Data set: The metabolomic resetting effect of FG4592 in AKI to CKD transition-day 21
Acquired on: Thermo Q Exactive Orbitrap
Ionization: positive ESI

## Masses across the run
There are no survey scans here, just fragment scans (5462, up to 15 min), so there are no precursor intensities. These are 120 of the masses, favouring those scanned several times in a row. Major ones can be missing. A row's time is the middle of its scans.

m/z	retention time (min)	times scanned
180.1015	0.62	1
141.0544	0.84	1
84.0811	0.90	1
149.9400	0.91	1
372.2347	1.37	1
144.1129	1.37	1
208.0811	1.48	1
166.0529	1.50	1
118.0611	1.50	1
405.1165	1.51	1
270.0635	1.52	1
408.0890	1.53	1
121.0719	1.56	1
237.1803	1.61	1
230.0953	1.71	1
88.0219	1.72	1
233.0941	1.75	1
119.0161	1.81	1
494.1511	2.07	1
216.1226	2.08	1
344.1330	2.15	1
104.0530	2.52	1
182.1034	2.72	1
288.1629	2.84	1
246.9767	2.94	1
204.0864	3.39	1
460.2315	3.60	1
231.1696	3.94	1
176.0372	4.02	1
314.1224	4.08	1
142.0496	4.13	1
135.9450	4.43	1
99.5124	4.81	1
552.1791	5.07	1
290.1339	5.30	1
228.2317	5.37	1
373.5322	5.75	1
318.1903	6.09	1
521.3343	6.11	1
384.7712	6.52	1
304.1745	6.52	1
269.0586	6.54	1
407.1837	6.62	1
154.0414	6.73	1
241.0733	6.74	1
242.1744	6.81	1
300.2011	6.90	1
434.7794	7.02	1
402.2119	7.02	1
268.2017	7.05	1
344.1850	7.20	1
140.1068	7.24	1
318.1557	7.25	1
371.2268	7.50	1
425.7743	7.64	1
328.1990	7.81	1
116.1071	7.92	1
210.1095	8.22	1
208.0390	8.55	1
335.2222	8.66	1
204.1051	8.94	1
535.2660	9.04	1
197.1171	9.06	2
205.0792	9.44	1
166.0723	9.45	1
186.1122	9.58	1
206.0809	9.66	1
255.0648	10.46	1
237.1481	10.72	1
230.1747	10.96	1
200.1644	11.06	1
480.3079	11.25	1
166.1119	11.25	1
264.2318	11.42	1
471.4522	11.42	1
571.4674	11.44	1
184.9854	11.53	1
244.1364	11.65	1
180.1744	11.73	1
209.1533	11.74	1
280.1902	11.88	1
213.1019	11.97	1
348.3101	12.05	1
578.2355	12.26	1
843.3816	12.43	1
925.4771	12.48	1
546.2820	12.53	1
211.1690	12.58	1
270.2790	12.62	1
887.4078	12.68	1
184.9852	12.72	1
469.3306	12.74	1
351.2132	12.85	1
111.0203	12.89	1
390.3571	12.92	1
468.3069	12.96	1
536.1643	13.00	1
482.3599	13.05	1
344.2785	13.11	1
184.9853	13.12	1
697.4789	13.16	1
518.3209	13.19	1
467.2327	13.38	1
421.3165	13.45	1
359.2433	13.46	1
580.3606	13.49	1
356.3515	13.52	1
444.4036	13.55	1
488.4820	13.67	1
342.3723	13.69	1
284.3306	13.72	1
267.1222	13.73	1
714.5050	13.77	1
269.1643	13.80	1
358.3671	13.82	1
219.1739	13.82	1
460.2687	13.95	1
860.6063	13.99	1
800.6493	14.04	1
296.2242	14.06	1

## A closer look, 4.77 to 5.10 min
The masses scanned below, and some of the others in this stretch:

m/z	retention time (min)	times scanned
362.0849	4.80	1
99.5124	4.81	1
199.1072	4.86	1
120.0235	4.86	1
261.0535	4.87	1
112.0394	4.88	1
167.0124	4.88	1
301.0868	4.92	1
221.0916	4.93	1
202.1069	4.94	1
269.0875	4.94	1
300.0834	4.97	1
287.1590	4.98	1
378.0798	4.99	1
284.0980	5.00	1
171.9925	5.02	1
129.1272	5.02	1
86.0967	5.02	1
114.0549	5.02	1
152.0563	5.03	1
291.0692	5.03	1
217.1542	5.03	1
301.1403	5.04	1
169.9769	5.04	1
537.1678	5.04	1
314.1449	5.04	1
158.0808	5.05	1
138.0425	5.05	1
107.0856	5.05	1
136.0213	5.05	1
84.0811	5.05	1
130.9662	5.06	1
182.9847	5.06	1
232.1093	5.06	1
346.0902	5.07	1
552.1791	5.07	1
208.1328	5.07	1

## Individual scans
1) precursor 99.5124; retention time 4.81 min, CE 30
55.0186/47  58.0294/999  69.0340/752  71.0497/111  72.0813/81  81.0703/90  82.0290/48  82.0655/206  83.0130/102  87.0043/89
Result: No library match. Formula: undetermined. The spectrum may be mixed.

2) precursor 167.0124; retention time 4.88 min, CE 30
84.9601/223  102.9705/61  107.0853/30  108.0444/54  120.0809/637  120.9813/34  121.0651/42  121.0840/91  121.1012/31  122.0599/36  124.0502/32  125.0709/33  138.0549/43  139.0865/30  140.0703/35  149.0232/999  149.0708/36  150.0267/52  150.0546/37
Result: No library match. Formula: undetermined. The spectrum may be mixed.

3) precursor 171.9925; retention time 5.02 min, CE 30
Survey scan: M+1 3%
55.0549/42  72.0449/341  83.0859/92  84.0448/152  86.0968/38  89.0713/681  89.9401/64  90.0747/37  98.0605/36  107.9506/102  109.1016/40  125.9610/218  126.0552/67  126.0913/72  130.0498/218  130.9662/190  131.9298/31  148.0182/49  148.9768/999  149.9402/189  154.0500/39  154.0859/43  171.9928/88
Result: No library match. Formula: undetermined.

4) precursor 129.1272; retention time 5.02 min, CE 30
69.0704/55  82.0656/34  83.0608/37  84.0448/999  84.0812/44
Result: Ion formula C8H17O+; adduct and structure open. Another ion of the same compound would help confirm this. Some main peaks are unassigned, so the spectrum may be mixed. The spectrum may be mixed.

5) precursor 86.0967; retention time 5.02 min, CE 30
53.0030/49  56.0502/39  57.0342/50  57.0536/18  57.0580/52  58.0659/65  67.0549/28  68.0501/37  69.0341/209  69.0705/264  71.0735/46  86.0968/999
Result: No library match. Formula: undetermined. Mass differences fit NH3 to 69.0705, C2H4 to 58.0659. Small ions: 69.0705 C5H9+.

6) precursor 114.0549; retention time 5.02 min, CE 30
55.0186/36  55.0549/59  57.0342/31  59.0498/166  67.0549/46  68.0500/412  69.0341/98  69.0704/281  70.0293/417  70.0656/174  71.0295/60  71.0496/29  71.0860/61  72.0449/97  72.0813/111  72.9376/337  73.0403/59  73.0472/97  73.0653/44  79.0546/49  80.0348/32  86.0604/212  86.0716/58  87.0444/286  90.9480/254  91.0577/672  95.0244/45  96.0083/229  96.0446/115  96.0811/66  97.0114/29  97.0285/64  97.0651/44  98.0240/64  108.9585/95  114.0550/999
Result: C5H8NO2+; most likely C5H7NO2 as [M+H]+. No structure assigned. The spectrum may be mixed.

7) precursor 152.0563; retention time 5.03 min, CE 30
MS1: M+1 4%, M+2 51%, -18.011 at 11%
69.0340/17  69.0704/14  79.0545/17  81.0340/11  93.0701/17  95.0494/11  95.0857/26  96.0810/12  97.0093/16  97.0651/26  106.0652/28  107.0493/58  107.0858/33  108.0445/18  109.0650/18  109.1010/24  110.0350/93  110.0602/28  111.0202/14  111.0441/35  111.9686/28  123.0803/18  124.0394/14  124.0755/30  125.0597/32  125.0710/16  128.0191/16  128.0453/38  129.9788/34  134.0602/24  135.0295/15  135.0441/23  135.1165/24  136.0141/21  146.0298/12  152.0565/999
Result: Best ion formula, uncertain: C5H6N5O+.

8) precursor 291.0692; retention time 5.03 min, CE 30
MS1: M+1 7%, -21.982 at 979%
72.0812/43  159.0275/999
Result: Likely Inosine, O=c1nc[nH]c2c1ncn2C1OC(CO)C(O)C1O (C10H12N4O5, [M+Na]+). Estimated probability 0.73. Likely class: Purine nucleosides.
Peaks: 159.0275: C5H4N4NaO+ loss of C5H8O4; 72.0812: C4H10N+
Chance of each structure for C10H12N4O5 [M+Na]+: 0.73 Inosine, O=c1nc[nH]c2c1ncn2C1OC(CO)C(O)C1O; 0.04 Allopurinol riboside, OCC1OC(n2ncc3c(O)ncnc32)C(O)C1O; 0.23 something else

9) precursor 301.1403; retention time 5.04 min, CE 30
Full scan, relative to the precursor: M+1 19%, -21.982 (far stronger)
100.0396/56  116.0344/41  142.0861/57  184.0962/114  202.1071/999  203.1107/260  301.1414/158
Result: Best ion formula, uncertain: C16H22NaO4+. This scan alone may not settle the call. Some main peaks are unassigned, so the spectrum may be mixed.

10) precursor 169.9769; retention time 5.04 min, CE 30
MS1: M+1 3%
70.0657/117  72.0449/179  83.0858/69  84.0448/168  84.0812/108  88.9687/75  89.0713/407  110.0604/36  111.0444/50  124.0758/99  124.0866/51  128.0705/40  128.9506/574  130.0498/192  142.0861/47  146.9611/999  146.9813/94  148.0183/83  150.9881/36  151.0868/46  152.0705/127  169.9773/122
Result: Likely iron adduct ion: FeC4H6N2O2+. Estimated probability 0.97.

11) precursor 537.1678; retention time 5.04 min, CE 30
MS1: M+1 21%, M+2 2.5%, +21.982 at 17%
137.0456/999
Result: Best ion formula, uncertain: C20H25N8O10+. Estimated probability 0.80.

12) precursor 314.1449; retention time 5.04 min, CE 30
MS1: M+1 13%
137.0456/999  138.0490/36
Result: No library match. Formula candidates: C12H20N5O5+ 0.08. Small ions: 137.0456 C5H5N4O+.

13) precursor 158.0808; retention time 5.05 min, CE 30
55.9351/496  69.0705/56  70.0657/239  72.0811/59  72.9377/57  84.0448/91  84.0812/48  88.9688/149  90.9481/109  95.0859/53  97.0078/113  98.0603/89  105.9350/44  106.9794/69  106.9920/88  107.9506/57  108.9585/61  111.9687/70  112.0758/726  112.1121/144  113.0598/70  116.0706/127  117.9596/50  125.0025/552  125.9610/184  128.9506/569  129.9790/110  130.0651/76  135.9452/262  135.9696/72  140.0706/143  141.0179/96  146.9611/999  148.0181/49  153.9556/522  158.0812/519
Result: Ion formula C7H12NO3+; adduct and structure open. Some main peaks are unassigned, so the spectrum may be mixed. The spectrum may be mixed.

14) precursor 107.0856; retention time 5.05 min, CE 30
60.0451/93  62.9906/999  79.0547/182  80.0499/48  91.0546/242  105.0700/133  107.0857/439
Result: Ion formula C8H11+; adduct and structure open. The spectrum may be mixed.

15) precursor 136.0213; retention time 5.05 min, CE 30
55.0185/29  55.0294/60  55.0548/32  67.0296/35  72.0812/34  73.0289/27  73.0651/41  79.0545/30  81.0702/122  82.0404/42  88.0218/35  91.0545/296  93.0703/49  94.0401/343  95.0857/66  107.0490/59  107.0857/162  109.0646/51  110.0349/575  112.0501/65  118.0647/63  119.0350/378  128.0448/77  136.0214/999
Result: Best ion formula, uncertain: C7H6NS+. This spectrum alone may not be enough to confirm it. The spectrum may be mixed.

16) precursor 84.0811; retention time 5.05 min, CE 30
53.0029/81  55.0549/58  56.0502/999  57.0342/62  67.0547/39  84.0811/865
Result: C5H10N+; most likely C5H9N as [M+H]+. No structure assigned. Estimated probability 0.71. The spectrum may be mixed.
Peaks: 84.0811: C5H10N+ precursor; 56.0502: C3H6N+ loss of C2H4; 55.0549: C4H7+ loss of CH3N
Chance of each structure for C5H9N [M+H]+: 0.19 Pentanenitrile, CCCCC#N; 0.04 2-methyl-3-methylideneazetidine, C=C1CNC1C; 0.77 something else

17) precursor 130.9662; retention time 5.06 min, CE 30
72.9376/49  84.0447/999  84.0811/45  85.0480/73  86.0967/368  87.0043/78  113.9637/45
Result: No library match. Formula: undetermined. The spectrum may be mixed.

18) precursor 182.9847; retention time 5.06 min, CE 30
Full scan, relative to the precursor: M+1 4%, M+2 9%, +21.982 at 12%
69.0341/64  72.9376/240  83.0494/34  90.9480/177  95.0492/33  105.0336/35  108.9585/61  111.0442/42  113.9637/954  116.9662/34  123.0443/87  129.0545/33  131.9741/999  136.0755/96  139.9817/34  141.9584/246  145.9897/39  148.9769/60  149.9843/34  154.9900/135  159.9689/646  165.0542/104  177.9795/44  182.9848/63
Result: Reads as inorganic or metal-containing ion. Estimated probability 0.80.

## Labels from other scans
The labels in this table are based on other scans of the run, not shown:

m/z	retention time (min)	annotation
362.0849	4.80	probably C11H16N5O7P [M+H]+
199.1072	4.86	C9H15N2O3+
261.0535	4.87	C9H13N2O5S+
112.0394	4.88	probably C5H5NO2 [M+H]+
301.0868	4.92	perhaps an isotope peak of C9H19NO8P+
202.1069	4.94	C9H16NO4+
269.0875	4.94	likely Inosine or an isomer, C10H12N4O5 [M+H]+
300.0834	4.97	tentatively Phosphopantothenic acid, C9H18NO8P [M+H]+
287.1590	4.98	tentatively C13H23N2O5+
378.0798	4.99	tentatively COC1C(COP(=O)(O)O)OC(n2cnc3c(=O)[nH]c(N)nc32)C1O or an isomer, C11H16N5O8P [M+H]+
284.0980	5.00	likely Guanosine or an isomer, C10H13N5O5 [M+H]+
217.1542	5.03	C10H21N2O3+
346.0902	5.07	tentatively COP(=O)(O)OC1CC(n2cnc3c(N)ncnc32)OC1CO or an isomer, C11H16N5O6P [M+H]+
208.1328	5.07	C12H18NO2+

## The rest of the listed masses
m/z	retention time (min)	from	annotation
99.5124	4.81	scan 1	unassigned
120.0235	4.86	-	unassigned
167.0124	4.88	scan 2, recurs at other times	unassigned (perhaps background, or a peak's tail)
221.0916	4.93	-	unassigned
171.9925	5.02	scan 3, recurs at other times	unassigned (perhaps background, or a peak's tail)
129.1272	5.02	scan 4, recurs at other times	probably C8H17O+ (the spectrum may be mixed) (perhaps background, or a peak's tail)
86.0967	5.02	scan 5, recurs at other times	unassigned (perhaps background, or a peak's tail)
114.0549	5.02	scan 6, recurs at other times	probably C5H7NO2 [M+H]+ (the spectrum may be mixed) (perhaps background, or a peak's tail)
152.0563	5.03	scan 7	tentatively C5H6N5O+
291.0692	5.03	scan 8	likely Inosine, C10H12N4O5 [M+Na]+
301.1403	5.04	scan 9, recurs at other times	tentatively C16H22NaO4+ (the spectrum may be mixed) (perhaps background, or a peak's tail)
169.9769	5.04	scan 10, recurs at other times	probably an iron adduct ion (perhaps background, or a peak's tail)
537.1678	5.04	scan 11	tentatively C20H25N8O10+
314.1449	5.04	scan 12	unassigned
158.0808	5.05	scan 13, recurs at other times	probably C7H12NO3+ (the spectrum may be mixed) (perhaps background, or a peak's tail)
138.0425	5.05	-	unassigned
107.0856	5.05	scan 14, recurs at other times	probably C8H11+ (the spectrum may be mixed) (perhaps background, or a peak's tail)
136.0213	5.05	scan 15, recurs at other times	tentatively C7H6NS+ (the spectrum may be mixed) (perhaps background, or a peak's tail)
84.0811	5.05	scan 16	probably C5H9N [M+H]+ (the spectrum may be mixed)
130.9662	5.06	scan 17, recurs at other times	unassigned (perhaps background, or a peak's tail)
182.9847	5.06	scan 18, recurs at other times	probably an inorganic or metal-containing ion (perhaps background, or a peak's tail)
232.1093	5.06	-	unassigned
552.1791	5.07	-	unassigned